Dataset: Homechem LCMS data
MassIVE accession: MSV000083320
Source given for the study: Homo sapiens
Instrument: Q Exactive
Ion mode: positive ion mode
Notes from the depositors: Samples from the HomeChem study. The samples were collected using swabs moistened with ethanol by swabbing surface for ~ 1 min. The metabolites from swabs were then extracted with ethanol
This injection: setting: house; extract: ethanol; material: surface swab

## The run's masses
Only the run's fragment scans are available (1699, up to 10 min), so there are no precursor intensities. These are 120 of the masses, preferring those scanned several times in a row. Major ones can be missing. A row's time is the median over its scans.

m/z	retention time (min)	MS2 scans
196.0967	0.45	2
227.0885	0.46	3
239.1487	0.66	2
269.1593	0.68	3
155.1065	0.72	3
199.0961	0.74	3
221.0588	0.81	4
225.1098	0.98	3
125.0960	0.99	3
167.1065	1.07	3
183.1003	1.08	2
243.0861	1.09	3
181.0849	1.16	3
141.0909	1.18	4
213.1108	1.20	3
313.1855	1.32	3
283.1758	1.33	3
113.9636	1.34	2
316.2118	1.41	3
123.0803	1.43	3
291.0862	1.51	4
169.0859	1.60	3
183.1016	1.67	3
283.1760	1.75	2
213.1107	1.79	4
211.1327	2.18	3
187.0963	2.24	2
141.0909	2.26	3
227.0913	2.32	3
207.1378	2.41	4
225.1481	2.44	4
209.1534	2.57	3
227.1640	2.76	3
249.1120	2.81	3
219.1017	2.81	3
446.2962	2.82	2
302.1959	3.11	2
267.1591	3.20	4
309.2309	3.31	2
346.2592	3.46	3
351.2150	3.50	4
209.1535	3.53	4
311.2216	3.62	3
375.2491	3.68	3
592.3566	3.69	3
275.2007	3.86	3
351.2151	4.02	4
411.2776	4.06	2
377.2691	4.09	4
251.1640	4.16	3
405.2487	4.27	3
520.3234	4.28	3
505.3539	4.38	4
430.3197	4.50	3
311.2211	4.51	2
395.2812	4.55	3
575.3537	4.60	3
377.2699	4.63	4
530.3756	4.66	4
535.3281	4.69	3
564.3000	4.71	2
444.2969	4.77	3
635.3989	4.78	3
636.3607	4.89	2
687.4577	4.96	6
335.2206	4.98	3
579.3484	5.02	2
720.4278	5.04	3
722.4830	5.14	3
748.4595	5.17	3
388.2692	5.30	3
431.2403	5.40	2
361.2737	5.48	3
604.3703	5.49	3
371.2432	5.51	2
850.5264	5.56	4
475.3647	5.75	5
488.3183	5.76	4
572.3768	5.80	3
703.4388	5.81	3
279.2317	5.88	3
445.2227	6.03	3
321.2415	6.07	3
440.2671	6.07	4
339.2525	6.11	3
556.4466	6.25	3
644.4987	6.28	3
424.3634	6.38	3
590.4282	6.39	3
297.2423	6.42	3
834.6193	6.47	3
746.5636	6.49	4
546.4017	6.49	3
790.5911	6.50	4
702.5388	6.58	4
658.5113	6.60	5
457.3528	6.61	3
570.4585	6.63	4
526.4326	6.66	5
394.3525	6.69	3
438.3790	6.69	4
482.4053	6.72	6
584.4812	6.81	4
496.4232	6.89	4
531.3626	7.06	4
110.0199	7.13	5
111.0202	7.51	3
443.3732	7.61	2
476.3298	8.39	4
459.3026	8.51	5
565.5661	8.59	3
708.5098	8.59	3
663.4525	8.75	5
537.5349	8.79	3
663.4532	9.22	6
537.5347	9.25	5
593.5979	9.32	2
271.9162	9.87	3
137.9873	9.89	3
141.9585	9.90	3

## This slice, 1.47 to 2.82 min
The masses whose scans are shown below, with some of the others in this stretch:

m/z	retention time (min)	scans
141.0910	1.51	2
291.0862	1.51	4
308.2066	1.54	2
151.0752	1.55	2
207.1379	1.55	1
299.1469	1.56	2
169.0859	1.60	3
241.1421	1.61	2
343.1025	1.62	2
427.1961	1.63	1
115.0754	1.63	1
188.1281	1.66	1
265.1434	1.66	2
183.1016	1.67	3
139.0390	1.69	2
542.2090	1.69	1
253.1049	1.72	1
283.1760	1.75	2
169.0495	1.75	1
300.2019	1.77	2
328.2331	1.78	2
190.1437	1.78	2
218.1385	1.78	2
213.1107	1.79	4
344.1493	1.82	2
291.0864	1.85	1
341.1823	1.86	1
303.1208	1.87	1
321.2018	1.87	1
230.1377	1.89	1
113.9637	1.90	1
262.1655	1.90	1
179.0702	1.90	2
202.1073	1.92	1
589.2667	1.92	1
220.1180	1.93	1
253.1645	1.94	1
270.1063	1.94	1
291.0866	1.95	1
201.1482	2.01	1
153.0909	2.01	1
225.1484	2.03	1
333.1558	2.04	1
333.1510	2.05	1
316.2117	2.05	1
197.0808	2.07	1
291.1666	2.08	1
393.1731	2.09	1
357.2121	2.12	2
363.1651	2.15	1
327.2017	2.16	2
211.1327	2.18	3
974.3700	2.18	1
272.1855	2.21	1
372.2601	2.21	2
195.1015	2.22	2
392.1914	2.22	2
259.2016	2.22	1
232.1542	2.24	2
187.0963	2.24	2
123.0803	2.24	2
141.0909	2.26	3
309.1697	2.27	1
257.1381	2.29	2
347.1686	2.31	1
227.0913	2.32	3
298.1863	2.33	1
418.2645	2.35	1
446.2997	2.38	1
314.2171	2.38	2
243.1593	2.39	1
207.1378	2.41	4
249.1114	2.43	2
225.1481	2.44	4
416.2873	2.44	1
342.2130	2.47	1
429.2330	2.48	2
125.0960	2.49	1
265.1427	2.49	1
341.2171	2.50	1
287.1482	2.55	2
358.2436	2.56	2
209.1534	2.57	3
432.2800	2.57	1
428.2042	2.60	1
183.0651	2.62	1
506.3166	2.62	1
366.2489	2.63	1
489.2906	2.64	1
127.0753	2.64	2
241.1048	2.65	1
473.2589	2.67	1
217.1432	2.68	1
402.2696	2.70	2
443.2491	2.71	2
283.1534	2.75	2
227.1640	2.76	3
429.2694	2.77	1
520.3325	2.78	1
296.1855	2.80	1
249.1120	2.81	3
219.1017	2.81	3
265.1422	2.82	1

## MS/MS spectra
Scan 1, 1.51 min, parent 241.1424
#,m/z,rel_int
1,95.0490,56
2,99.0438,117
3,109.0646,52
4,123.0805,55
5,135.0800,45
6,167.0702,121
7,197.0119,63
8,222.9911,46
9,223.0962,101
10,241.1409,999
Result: Low-mass fragments fit 123.0805 C8H11O+, 109.0646 C7H9O+, 95.0490 C6H7O+. Formula: undetermined. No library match.

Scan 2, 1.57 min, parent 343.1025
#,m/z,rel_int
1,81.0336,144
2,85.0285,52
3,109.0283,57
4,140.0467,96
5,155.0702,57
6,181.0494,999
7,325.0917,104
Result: Tentatively COc1cc(C(=O)OCC2OC(O)C(O)C(O)C2O)cc(OC)c1O or a related isomer (C15H20O10, [M+H-H2O]+). Estimated probability 0.59.
Peaks: 81.0336: C5H5O+ | 85.0285: C4H5O2+ | 109.0283: C6H5O2+ | 155.0702: C8H11O3+ | 181.0494: C9H9O4+ | 325.0917: C15H17O8+ (loss of H2O)

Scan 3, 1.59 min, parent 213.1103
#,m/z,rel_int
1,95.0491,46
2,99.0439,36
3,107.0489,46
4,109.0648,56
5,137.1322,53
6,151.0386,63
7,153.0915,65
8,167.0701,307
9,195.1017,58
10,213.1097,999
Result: Ion formula probably C9H18NaO4+. The call may need more than this one scan.

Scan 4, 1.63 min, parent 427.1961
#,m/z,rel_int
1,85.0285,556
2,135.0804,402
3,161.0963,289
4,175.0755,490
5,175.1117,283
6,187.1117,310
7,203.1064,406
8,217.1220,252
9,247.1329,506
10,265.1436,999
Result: Ion C21H31O9+, likely [M+H]+ of C21H30O9; structure open. Estimated probability 0.95.
Peaks: 85.0285: C4H5O2+ | 135.0804: C9H11O+ | 161.0963: C11H13O+ | 175.0755: C11H11O2+ | 175.1117: C12H15O+ | 187.1117: C13H15O+ | 203.1064: C13H15O2+ | 217.1220: C14H17O2+ | 247.1329: C15H19O3+ | 265.1436: C15H21O4+

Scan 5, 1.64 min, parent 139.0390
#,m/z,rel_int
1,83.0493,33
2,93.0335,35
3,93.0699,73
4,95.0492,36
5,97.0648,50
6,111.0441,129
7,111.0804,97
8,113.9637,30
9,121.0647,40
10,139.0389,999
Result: Ion formula C7H7O3+; adduct and structure open.

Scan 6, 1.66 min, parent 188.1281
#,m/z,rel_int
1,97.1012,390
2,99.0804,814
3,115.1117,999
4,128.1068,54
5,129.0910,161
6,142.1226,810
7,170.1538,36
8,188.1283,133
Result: [M+H]+ of C9H17NO3; best candidate, uncertain: 2-amino-4-oxononanoic acid, CCCCCC(=O)CC(N)C(=O)O. Estimated probability 0.52. Likely class: Carboxylic acids and derivatives.
Peaks: 97.1012: C7H13+ (loss of C2H5NO3) | 99.0804: C6H11O+ (loss of C3H7NO2) | 115.1117: C7H15O+ (loss of C2H3NO2) | 128.1068: C7H14NO+ (loss of C2H4O2) | 129.0910: C7H13O2+ (loss of C2H5NO) | 142.1226: C8H16NO+ (loss of CH2O2) | 188.1283: C9H18NO3+ precursor
Ranked candidates for C9H17NO3 [M+H]+: 2-amino-4-oxononanoic acid, CCCCCC(=O)CC(N)C(=O)O (52%) | not listed (48%)

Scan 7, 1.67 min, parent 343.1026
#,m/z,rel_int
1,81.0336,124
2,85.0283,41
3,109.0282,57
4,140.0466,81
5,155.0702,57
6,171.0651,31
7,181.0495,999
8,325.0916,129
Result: Tentatively COc1cc(C(=O)OCC2OC(O)C(O)C(O)C2O)cc(OC)c1O or a related isomer (C15H20O10, [M+H-H2O]+). Estimated probability 0.59. Likely class: Tannins.
Peaks: 81.0336: C5H5O+ | 85.0283: C4H5O2+ | 109.0282: C6H5O2+ | 155.0702: C8H11O3+ | 181.0495: C9H9O4+ | 325.0916: C15H17O8+ (loss of H2O)

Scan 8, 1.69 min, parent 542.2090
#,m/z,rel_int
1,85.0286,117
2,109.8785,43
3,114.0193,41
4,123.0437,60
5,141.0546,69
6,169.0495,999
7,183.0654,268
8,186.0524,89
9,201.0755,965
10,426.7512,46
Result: Ion C21H36NO15+, likely [M+NH4]+ of C21H32O15; structure open. Estimated probability 1.00.
Peaks: 85.0286: C4H5O2+ | 123.0437: C7H7O2+ | 141.0546: C7H9O3+ | 169.0495: C8H9O4+ | 183.0654: C9H11O4+ | 201.0755: C9H13O5+
Ranked candidates for C21H32O15 [M+NH4]+: COc1cc(OC2OC(CO)C(O)C(O)C2O)c(OC)c(OC)c1OC1OC(CO)C(O)C(O)C1O (in silico) (13%) | COc1cc(OC)c(OC2OC(CO)C(O)C(O)C2O)c(OC)c1OC1OC(CO)C(O)C(O)C1O (in silico) (3%) | not listed (84%)

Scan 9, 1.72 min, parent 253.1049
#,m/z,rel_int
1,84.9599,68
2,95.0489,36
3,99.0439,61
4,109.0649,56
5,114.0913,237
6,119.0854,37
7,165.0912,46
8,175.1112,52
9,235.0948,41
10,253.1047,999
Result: Losses from the precursor: H2O to 235.0948. Low-mass fragments fit 114.0913 C6H12NO+, 109.0649 C7H9O+, 99.0439 C5H7O2+. Candidate ion formulas, none certain: C7H18N4O4P+ 0.24. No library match.

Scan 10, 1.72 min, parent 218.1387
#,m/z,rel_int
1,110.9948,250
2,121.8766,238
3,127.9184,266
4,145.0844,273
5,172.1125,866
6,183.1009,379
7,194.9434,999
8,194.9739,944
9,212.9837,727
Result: Ion formula C10H20NO4+; adduct and structure open. This scan alone may not settle the call.

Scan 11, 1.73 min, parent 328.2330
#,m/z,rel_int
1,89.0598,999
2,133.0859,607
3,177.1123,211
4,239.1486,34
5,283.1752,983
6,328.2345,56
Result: [M+NH4]+ of C14H30O7; best candidate, uncertain: CCOCCOCCOCCOCCOCCOCCO. Estimated probability 0.63. Likely class: Organooxygen compounds.
Peaks: 89.0598: C4H9O2+ | 133.0859: C6H13O3+ | 177.1123: C8H17O4+ | 283.1752: C12H27O7+ (loss of C2H7N) | 328.2345: C14H34NO7+ precursor
Ranked candidates for C14H30O7 [M+NH4]+: CCOCCOCCOCCOCCOCCOCCO (63%) | not listed (37%)

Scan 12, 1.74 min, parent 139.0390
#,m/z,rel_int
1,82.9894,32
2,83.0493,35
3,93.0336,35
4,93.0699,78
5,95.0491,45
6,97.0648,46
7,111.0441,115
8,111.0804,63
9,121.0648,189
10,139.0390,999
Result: Ion formula C7H7O3+; adduct and structure open.

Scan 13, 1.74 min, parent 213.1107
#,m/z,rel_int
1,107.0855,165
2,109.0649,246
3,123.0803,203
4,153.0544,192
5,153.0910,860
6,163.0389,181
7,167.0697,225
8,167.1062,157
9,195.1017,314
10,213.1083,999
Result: Ion formula probably C9H18NaO4+. The call may need more than this one scan. Estimated probability 0.65.
Peaks: 107.0855: C8H11+ | 109.0649: C7H9O+ | 123.0803: C8H11O+ | 153.0910: C9H13O2+ | 213.1083: C9H18NaO4+ precursor

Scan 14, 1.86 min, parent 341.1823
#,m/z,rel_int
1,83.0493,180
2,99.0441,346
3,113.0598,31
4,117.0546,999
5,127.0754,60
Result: Ion formula probably C15H25N4O5+. Another ion of the same compound would help confirm this. Estimated probability 0.55.
Peaks: 83.0493: C5H7O+ | 99.0441: C5H7O2+ | 117.0546: C5H9O3+ | 127.0754: C7H11O2+

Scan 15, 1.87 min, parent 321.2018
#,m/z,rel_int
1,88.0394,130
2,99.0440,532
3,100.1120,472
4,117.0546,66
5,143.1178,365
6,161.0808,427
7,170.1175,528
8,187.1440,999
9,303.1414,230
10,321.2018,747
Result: Ion C14H29N2O6+, likely [M+H]+ of C14H28N2O6; structure open. Estimated probability 0.95.
Peaks: 88.0394: C3H6NO2+ | 99.0440: C5H7O2+ | 100.1120: C6H14N+ | 117.0546: C5H9O3+ | 143.1178: C7H15N2O+ | 161.0808: C7H13O4+ | 170.1175: C9H16NO2+ | 187.1440: C9H19N2O2+ | 321.2018: C14H29N2O6+ precursor

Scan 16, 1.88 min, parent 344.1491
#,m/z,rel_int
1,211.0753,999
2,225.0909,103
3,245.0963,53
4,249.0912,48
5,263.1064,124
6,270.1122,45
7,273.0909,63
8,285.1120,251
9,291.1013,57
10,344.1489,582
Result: Ion formula probably C19H22NO5+. Estimated probability 0.84.
Peaks: 211.0753: C14H11O2+ | 225.0909: C15H13O2+ | 245.0963: C18H13O+ | 249.0912: C17H13O2+ | 263.1064: C18H15O2+ | 270.1122: C16H16NO3+ (loss of C3H6O2) | 273.0909: C19H13O2+ | 285.1120: C17H17O4+ (loss of C2H5NO) | 291.1013: C19H15O3+ (loss of 2 H2O + NH3) | 344.1489: C19H22NO5+ precursor

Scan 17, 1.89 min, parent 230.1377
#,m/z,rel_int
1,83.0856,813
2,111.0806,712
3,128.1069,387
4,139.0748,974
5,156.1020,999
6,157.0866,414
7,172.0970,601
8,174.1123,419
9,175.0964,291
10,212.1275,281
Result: Ion formula C11H20NO4+; adduct and structure open. Estimated probability 0.99.
Peaks: 83.0856: C6H11+ | 111.0806: C7H11O+ | 128.1069: C7H14NO+ | 139.0748: C8H11O2+ (loss of C3H9NO2) | 156.1020: C8H14NO2+ (loss of C3H6O2) | 157.0866: C8H13O3+ (loss of C3H7NO) | 172.0970: C8H14NO3+ (loss of C3H6O) | 174.1123: C8H16NO3+ (loss of C3H4O) | 175.0964: C8H15O4+ (loss of C3H5N) | 212.1275: C11H18NO3+ (loss of H2O)

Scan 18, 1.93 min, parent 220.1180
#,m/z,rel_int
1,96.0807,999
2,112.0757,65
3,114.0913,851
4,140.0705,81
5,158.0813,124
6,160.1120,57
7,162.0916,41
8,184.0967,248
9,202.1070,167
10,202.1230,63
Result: Ion C9H18NO5+, likely [M+H]+ of C9H17NO5; structure open. Estimated probability 0.95.
Peaks: 96.0807: C6H10N+ | 112.0757: C6H10NO+ | 114.0913: C6H12NO+ | 140.0705: C7H10NO2+ | 158.0813: C7H12NO3+ (loss of C2H6O2) | 184.0967: C9H14NO3+ (loss of 2 H2O) | 202.1070: C9H16NO4+ (loss of H2O)

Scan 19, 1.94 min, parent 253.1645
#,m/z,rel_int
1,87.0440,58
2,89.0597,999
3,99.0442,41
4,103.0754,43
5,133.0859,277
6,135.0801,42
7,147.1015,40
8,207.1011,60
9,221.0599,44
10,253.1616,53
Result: Ion C11H25O6+, likely [M+H]+ of C11H24O6; structure open. Estimated probability 0.91.
Peaks: 87.0440: C4H7O2+ | 89.0597: C4H9O2+ | 99.0442: C5H7O2+ | 103.0754: C5H11O2+ | 133.0859: C6H13O3+ | 135.0801: C9H11O+ | 147.1015: C7H15O3+ | 253.1616: C11H25O6+ precursor

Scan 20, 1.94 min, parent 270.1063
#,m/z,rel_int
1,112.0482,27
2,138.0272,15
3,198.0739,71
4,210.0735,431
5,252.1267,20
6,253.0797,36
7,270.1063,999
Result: Ion C9H17N3NaO5+, likely [M+Na]+ of C9H17N3O5; structure open. Estimated probability 0.97.
Peaks: 198.0739: C7H13NNaO4+ (loss of C2H4N2O) | 210.0735: C8H13NNaO4+ (loss of CH4N2O) | 253.0797: C9H14N2NaO5+ (loss of NH3) | 270.1063: C9H17N3NaO5+ precursor

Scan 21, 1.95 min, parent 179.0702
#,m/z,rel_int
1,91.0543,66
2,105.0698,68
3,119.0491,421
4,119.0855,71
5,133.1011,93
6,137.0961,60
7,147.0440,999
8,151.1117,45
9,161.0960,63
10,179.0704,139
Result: Tentatively Methyl 4-hydroxycinnamate, COC(=O)C=Cc1ccc(O)cc1 or a related isomer (C10H10O3, [M+H]+). Estimated probability 0.54.
Peaks: 91.0543: C7H7+ (loss of C3H4O3) | 105.0698: C8H9+ (loss of C2H2O3) | 119.0491: C8H7O+ (loss of C2H4O2) | 147.0440: C9H7O2+ (loss of CH4O) | 179.0704: C10H11O3+ precursor
Ranked candidates for C10H10O3 [M+H]+: Methyl 4-hydroxycinnamate, COC(=O)C=Cc1ccc(O)cc1 (34%) | Coniferyl aldehyde, COc1cc(C=CC=O)ccc1O (7%) | not listed (59%)

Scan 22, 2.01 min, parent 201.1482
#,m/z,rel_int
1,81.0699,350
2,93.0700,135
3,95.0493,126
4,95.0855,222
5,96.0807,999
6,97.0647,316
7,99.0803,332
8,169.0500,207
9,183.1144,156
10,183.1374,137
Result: Ion C11H21O3+, likely [M+H]+ of C11H20O3; structure open. Estimated probability 0.91.
Peaks: 81.0699: C6H9+ | 93.0700: C7H9+ | 95.0493: C6H7O+ | 95.0855: C7H11+ | 97.0647: C6H9O+ | 99.0803: C6H11O+ | 183.1374: C11H19O2+ (loss of H2O)

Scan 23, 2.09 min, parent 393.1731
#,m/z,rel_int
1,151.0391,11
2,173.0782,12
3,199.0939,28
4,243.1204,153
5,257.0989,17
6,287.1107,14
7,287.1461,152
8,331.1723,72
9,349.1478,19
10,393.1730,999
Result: Ion C15H30NaO10+, likely [M+Na]+ of C15H30O10; structure open. Estimated probability 0.98.
Peaks: 151.0391: C8H7O3+ | 173.0782: C6H14NaO4+ | 199.0939: C8H16NaO4+ | 243.1204: C10H20NaO5+ | 257.0989: C10H18NaO6+ | 287.1107: C11H20NaO7+ | 287.1461: C12H24NaO6+ | 331.1723: C14H28NaO7+ (loss of CH2O3) | 393.1730: C15H30NaO10+ precursor
Ranked candidates for C15H30O10 [M+Na]+: O=C(O)OCCOCCOCCOCCOCCOCCOCCO (11%) | O=C(O)C(O)COCCOCCOCCOCCOCCOCCO (in silico) (7%) | not listed (82%)

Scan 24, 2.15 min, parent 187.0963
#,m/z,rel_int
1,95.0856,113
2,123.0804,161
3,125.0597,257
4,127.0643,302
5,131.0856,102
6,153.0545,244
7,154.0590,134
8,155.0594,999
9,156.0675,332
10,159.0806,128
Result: Ion C9H15O4+, likely [M+H]+ of C9H14O4; structure open. Some main peaks are unassigned, so the spectrum may be mixed.

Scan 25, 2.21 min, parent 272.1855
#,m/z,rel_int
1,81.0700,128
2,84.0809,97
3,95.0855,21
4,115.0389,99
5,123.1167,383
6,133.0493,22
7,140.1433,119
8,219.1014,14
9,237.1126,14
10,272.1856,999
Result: Tentatively COC(=O)CCC(=O)OC1CC(C)(C)NC(C)(C)C1 or a related isomer (C14H25NO4, [M+H]+). Estimated probability 0.51.
Peaks: 81.0700: C6H9+ | 84.0809: C5H10N+ | 95.0855: C7H11+ | 115.0389: C5H7O3+ | 123.1167: C9H15+ | 133.0493: C5H9O4+ | 140.1433: C9H18N+ | 272.1856: C14H26NO4+ precursor
Ranked candidates for C14H25NO4 [M+H]+: COC(=O)CCC(=O)OC1CC(C)(C)NC(C)(C)C1 (36%) | CC1(C)CC(OC(=O)CCCC(=O)O)CC(C)(C)N1 (36%) | not listed (28%)

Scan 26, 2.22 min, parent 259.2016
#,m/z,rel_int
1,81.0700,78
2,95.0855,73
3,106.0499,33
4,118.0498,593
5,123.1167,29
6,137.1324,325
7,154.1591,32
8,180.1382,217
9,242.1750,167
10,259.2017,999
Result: Level 4: C13H26N2O3 | [M+H]+.
Peaks: 81.0700: C6H9+ | 95.0855: C7H11+ | 106.0499: C3H8NO3+ | 118.0498: C4H8NO3+ | 123.1167: C9H15+ | 137.1324: C10H17+ | 154.1591: C10H20N+ | 180.1382: C11H18NO+ | 242.1750: C13H24NO3+ (loss of NH3) | 259.2017: C13H27N2O3+ precursor

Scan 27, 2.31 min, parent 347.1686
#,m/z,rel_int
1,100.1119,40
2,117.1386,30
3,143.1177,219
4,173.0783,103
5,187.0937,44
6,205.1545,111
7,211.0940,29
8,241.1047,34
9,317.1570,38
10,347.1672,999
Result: Losses from the precursor: CH2O to 317.1570. Low-mass fragments fit 143.1177 C7H15N2O+, 117.1386 C6H17N2+, 100.1119 C6H14N+. Formula: undetermined. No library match.

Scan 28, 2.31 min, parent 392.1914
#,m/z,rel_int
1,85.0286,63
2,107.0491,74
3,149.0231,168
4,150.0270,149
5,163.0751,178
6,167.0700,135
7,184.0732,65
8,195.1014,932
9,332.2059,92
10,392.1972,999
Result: Candidate ion formulas, none certain: C17H30NO9+ 0.86. If C17H30NO9+: fragment formulas: 195.1014 C11H15O3+, 167.0700 C9H11O3+, 163.0751 C10H11O2+, 149.0231 C8H5O3+, 107.0491 C7H7O+, 85.0286 C4H5O2+. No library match.

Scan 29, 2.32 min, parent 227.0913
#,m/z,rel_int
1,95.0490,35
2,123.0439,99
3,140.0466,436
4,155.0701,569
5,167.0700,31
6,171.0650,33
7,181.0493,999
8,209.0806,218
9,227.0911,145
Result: Tentatively COc1cc(C(=O)CCO)cc(OC)c1O or a related isomer (C11H14O5, [M+H]+). Estimated probability 0.50.
Peaks: 123.0439: C7H7O2+ | 140.0466: C7H8O3+• | 155.0701: C8H11O3+ (loss of C3H4O2) | 181.0493: C9H9O4+ (loss of C2H6O) | 209.0806: C11H13O4+ (loss of H2O) | 227.0911: C11H15O5+ precursor
Ranked candidates for C11H14O5 [M+H]+: COc1cc(C(=O)CCO)cc(OC)c1O (40%) | not listed (60%)

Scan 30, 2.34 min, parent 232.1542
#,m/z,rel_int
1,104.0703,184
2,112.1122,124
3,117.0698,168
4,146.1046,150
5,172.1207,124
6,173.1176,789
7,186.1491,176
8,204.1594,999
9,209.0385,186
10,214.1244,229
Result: Ion formula C11H22NO4+; adduct and structure open. This scan alone may not settle the call. Estimated probability 0.92.
Peaks: 104.0703: C4H10NO2+ | 112.1122: C7H14N+ | 117.0698: C9H9+ | 173.1176: C9H17O3+ (loss of C2H5NO) | 186.1491: C10H20NO2+ (loss of CH2O2) | 204.1594: C10H22NO3+ (loss of CO)

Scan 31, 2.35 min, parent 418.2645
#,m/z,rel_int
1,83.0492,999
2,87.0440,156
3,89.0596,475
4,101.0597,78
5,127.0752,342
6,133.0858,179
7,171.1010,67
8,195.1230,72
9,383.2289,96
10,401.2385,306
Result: Ion C17H40NO10+, likely [M+NH4]+ of C17H36O10; structure open. Estimated probability 0.96.
Peaks: 83.0492: C5H7O+ | 87.0440: C4H7O2+ | 89.0596: C4H9O2+ | 101.0597: C5H9O2+ | 127.0752: C7H11O2+ | 133.0858: C6H13O3+ | 171.1010: C9H15O3+ | 195.1230: C8H19O5+ | 383.2289: C17H35O9+ (loss of H2O + NH3) | 401.2385: C17H37O10+ (loss of NH3)

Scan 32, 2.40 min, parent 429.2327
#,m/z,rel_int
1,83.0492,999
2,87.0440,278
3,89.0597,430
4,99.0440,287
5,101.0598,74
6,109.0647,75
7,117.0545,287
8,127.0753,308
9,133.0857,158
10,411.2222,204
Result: Ion C18H37O11+, likely [M+H]+ of C18H36O11; structure open. Estimated probability 0.92.
Peaks: 83.0492: C5H7O+ | 87.0440: C4H7O2+ | 89.0597: C4H9O2+ | 99.0440: C5H7O2+ | 101.0598: C5H9O2+ | 109.0647: C7H9O+ | 117.0545: C5H9O3+ | 127.0753: C7H11O2+ | 133.0857: C6H13O3+ | 411.2222: C18H35O10+ (loss of H2O)

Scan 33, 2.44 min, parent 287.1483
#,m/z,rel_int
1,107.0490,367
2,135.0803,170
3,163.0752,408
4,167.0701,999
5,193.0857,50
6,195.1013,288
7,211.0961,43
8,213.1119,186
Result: [M+H]+ of C14H22O6; best candidate, uncertain: COc1cc(CCCO)cc(OC)c1OC(CO)CO. Estimated probability 0.68.
Peaks: 107.0490: C7H7O+ | 135.0803: C9H11O+ | 167.0701: C9H11O3+ | 193.0857: C11H13O3+ | 195.1013: C11H15O3+ (loss of C3H8O3) | 211.0961: C11H15O4+ (loss of C3H8O2) | 213.1119: C11H17O4+ (loss of C3H6O2)
Ranked candidates for C14H22O6 [M+H]+: COc1cc(CCCO)cc(OC)c1OC(CO)CO (68%) | not listed (32%)

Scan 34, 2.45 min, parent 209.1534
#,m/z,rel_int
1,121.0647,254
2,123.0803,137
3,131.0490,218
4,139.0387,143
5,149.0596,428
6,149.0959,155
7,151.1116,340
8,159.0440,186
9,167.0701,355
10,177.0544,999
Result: Ion formula C13H21O2+; adduct and structure open. Some main peaks are unassigned, so the spectrum may be mixed.

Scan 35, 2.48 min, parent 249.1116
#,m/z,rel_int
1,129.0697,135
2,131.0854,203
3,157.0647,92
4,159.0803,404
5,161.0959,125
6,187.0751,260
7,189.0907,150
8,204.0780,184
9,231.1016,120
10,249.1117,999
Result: Losses from the precursor: H2O to 231.1016, C2H4O2 to 189.0907. Low-mass fragments fit 131.0854 C10H11+, 129.0697 C10H9+. Formula: undetermined. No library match.

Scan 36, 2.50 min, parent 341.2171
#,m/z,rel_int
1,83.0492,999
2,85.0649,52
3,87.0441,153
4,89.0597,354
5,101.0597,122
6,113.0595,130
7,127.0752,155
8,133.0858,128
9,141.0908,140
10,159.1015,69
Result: [M+H]+ of C15H32O8; best candidate, uncertain: COCCOCCOCCOCCOCCOCCOCCO. This scan alone may not settle the call. Estimated probability 0.61.
Peaks: 83.0492: C5H7O+ | 85.0649: C5H9O+ | 87.0441: C4H7O2+ | 89.0597: C4H9O2+ | 101.0597: C5H9O2+ | 113.0595: C6H9O2+ | 127.0752: C7H11O2+ | 133.0858: C6H13O3+ | 141.0908: C8H13O2+ | 159.1015: C8H15O3+
Ranked candidates for C15H32O8 [M+H]+: COCCOCCOCCOCCOCCOCCOCCO (61%) | not listed (39%)

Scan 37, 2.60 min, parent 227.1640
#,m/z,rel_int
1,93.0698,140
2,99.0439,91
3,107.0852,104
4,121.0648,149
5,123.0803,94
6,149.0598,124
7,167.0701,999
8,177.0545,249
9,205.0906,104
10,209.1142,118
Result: Ion formula C13H23O3+; adduct and structure open. This scan alone may not settle the call. Some main peaks are unassigned, so the spectrum may be mixed.

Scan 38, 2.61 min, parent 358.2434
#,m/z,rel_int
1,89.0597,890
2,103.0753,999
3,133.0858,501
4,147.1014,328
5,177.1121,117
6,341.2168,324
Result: Comes out with scan 36, and the two masses fit one molecule, C15H32O8, as [M+H]+ there and [M+NH4]+ here. Likely COCCOCCOCCOCCOCCOCCOCCO (C15H32O8, [M+NH4]+). Estimated probability 0.76. Likely class: Organooxygen compounds.
Peaks: 89.0597: C4H9O2+ | 103.0753: C5H11O2+ from *CCOCCOC | 133.0858: C6H13O3+ | 147.1014: C7H15O3+ from *CCOCCOCCOC | 177.1121: C8H17O4+ | 341.2168: C15H33O8+ (loss of NH3)
Ranked candidates for C15H32O8 [M+NH4]+: COCCOCCOCCOCCOCCOCCOCCO (76%) | not listed (24%)

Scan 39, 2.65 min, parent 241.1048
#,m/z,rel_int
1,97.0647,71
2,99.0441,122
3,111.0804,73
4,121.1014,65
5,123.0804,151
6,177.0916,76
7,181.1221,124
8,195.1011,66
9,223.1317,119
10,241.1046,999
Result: Low-mass fragments fit 111.0804 C7H11O+, 99.0441 C5H7O2+, 97.0647 C6H9O+. Formula: undetermined. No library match.

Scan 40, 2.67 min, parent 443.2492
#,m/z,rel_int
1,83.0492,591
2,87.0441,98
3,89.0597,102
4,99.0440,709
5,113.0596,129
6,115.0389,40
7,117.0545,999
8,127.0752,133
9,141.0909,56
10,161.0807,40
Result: Ion formula probably C19H39O11+. Estimated probability 0.59.
Peaks: 83.0492: C5H7O+ | 87.0441: C4H7O2+ | 89.0597: C4H9O2+ | 99.0440: C5H7O2+ | 113.0596: C6H9O2+ | 115.0389: C5H7O3+ | 117.0545: C5H9O3+ | 127.0752: C7H11O2+ | 141.0909: C8H13O2+ | 161.0807: C7H13O4+
Ranked candidates for C19H38O11 [M+H]+: O=C(O)CCOCCOCCOCCOCCOCCOCCOCCOCCO (11%) | not listed (89%)

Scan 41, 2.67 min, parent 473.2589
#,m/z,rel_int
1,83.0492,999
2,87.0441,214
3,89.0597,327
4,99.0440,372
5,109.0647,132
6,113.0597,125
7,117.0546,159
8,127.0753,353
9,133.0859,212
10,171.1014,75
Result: Ion C20H41O12+, likely [M+H]+ of C20H40O12; structure open. Estimated probability 0.77.
Peaks: 83.0492: C5H7O+ | 87.0441: C4H7O2+ | 89.0597: C4H9O2+ | 99.0440: C5H7O2+ | 109.0647: C7H9O+ | 113.0597: C6H9O2+ | 117.0546: C5H9O3+ | 127.0753: C7H11O2+ | 133.0859: C6H13O3+ | 171.1014: C9H15O3+

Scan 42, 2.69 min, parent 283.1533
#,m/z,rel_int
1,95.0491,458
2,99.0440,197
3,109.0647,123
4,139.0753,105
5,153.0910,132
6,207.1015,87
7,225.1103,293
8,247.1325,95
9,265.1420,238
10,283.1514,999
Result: Losses from the precursor: H2O to 265.1420, 2 H2O to 247.1325. Low-mass fragments fit 109.0647 C7H9O+, 99.0440 C5H7O2+, 95.0491 C6H7O+. Formula: undetermined. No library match.

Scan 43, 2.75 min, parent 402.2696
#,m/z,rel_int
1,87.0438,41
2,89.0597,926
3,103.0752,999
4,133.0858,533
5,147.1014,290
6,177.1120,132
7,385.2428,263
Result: Likely COCCOCCOCCOCCOCCOCCOCCOCCO (C17H36O9, [M+NH4]+). Estimated probability 0.77. Likely class: Organooxygen compounds.
Peaks: 87.0438: C4H7O2+ | 89.0597: C4H9O2+ | 103.0752: C5H11O2+ from *CCOCCOC | 133.0858: C6H13O3+ | 147.1014: C7H15O3+ from *CCOCCOCCOC | 177.1120: C8H17O4+ | 385.2428: C17H37O9+ (loss of NH3)
Ranked candidates for C17H36O9 [M+NH4]+: COCCOCCOCCOCCOCCOCCOCCOCCO (77%) | not listed (23%)

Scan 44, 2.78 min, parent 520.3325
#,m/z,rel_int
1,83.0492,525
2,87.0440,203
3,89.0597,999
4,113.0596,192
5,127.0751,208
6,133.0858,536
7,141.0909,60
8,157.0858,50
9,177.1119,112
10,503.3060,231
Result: Likely undecaethylene glycol, OCCOCCOCCOCCOCCOCCOCCOCCOCCOCCOCCO (C22H46O12, [M+NH4]+). Estimated probability 0.90.
Peaks: 83.0492: C5H7O+ | 87.0440: C4H7O2+ | 89.0597: C4H9O2+ from *CCOCCO | 113.0596: C6H9O2+ | 127.0751: C7H11O2+ | 133.0858: C6H13O3+ from *CCOCCOCCO | 141.0909: C8H13O2+ | 157.0858: C8H13O3+ | 177.1119: C8H17O4+ from *CCOCCOCCOCCO | 503.3060: C22H47O12+ (loss of NH3)
Ranked candidates for C22H46O12 [M+NH4]+: undecaethylene glycol, OCCOCCOCCOCCOCCOCCOCCOCCOCCOCCOCCO (90%) | not listed (10%)

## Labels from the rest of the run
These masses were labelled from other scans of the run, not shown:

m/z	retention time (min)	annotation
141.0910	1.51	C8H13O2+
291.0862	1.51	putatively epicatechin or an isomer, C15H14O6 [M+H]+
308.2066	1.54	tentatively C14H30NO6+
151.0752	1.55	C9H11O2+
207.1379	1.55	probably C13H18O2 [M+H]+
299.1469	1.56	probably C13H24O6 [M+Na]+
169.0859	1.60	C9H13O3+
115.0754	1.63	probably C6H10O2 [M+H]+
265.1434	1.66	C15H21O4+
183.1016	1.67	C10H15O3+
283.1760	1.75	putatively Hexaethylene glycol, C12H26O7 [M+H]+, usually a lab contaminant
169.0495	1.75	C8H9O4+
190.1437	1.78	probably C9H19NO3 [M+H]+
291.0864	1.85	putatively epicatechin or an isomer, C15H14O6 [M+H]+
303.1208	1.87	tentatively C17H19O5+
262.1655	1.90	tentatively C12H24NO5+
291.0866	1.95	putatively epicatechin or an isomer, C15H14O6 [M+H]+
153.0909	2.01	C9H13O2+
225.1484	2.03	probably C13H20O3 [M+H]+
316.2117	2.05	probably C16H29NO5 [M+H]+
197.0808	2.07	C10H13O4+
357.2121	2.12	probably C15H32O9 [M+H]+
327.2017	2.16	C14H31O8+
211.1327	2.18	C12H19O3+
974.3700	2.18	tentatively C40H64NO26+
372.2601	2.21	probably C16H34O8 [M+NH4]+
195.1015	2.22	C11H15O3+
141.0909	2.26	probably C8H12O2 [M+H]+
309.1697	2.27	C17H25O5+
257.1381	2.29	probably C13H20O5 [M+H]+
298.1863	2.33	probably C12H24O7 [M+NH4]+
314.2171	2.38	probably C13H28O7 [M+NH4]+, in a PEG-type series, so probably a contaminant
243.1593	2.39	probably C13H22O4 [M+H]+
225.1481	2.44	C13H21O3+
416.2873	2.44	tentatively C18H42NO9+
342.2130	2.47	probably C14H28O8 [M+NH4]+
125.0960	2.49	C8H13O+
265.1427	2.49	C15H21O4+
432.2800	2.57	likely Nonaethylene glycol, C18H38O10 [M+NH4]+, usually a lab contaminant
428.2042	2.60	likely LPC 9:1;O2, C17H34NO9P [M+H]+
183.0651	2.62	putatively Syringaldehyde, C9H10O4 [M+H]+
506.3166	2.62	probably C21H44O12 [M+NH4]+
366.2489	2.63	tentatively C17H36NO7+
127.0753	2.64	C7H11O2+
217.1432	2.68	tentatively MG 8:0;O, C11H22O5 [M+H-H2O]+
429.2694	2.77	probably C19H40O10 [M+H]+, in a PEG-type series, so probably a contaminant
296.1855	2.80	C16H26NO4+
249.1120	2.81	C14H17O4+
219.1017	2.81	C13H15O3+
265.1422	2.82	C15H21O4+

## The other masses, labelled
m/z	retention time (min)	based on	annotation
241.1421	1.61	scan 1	unassigned
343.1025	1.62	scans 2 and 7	tentatively COc1cc(C(=O)OCC2OC(O)C(O)C(O)C2O)cc(OC)c1O or an isomer, C15H20O10 [M+H-H2O]+
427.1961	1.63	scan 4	probably C21H30O9 [M+H]+
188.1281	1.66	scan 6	tentatively 2-amino-4-oxononanoic acid, C9H17NO3 [M+H]+
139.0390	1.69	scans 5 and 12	probably C7H7O3+
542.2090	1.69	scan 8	probably C21H32O15 [M+NH4]+
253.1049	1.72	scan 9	unassigned
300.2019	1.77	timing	probably [M+NH4]+ of the molecule that gives 283.1760 (putatively Hexaethylene glycol), usually a lab contaminant
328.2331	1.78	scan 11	tentatively CCOCCOCCOCCOCCOCCOCCO, C14H30O7 [M+NH4]+, usually a lab contaminant
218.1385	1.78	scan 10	probably C10H20NO4+
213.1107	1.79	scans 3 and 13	tentatively C9H18NaO4+
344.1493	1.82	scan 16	tentatively C19H22NO5+
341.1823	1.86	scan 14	tentatively C15H25N4O5+
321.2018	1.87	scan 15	probably C14H28N2O6 [M+H]+
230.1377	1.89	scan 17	C11H20NO4+
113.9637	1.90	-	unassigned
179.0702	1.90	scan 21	tentatively Methyl 4-hydroxycinnamate or an isomer, C10H10O3 [M+H]+
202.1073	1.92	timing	probably [M+H-H2O]+ of the molecule that gives 220.1180 (C9H17NO5)
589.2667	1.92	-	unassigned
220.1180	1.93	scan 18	probably C9H17NO5 [M+H]+
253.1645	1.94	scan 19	probably C11H24O6 [M+H]+, in a PEG-type series, so probably a contaminant
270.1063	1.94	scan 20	probably C9H17N3O5 [M+Na]+
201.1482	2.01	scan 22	probably C11H20O3 [M+H]+
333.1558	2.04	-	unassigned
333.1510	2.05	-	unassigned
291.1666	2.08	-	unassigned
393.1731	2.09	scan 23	probably C15H30O10 [M+Na]+
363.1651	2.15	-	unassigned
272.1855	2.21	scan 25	tentatively COC(=O)CCC(=O)OC1CC(C)(C)NC(C)(C)C1 or an isomer, C14H25NO4 [M+H]+, usually a lab contaminant
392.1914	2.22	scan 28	unassigned
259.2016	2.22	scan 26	probably C13H26N2O3 [M+H]+
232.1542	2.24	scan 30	probably C11H22NO4+
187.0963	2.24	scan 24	probably C9H14O4 [M+H]+ (the spectrum may be mixed)
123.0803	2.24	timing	probably [M+H-H2O]+ of the molecule that gives 141.0909 (C8H12O2)
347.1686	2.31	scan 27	unassigned
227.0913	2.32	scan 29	tentatively COc1cc(C(=O)CCO)cc(OC)c1O or an isomer, C11H14O5 [M+H]+
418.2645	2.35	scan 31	probably C17H36O10 [M+NH4]+
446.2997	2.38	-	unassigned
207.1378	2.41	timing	probably [M+H-2H2O]+ of the molecule that gives 243.1593 (C13H22O4)
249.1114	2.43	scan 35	unassigned
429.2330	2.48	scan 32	probably C18H36O11 [M+H]+
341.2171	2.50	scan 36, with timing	probably [M+H]+ of the molecule that gives 358.2436 (likely COCCOCCOCCOCCOCCOCCOCCO), usually a lab contaminant
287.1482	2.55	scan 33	tentatively COc1cc(CCCO)cc(OC)c1OC(CO)CO, C14H22O6 [M+H]+
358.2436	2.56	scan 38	likely COCCOCCOCCOCCOCCOCCOCCO, C15H32O8 [M+NH4]+, usually a lab contaminant
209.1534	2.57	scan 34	probably C13H21O2+ (the spectrum may be mixed)
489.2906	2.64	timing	probably [M+H]+ of the molecule that gives 506.3166 (C21H44O12)
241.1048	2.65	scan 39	unassigned
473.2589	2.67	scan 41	probably C20H40O12 [M+H]+
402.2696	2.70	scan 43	likely COCCOCCOCCOCCOCCOCCOCCOCCO, C17H36O9 [M+NH4]+, usually a lab contaminant
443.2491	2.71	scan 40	tentatively C19H39O11+
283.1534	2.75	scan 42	unassigned
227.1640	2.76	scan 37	probably C13H23O3+ (the spectrum may be mixed)
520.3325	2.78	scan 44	likely undecaethylene glycol, C22H46O12 [M+NH4]+, usually a lab contaminant

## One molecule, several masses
- At 1.75 min, 2 masses probably come from one molecule, putatively Hexaethylene glycol (C12H26O7), usually a lab contaminant: 283.1760 [M+H]+ and 300.2019 [M+NH4]+.
- At 1.93 min, 2 masses probably come from one molecule, C9H17NO5: 220.1180 [M+H]+ and 202.1073 [M+H-H2O]+.
- At 2.26 min, 2 masses probably come from one molecule, C8H12O2: 141.0909 [M+H]+ and 123.0803 [M+H-H2O]+.
- At 2.39 min, 2 masses probably come from one molecule, C13H22O4: 243.1593 [M+H]+ and 207.1378 [M+H-2H2O]+.
- At 2.56 min, 2 masses probably come from one molecule, likely COCCOCCOCCOCCOCCOCCOCCO (C15H32O8), usually a lab contaminant: 358.2436 [M+NH4]+ and 341.2171 [M+H]+.
- At 2.62 min, 2 masses probably come from one molecule, C21H44O12: 506.3166 [M+NH4]+ and 489.2906 [M+H]+.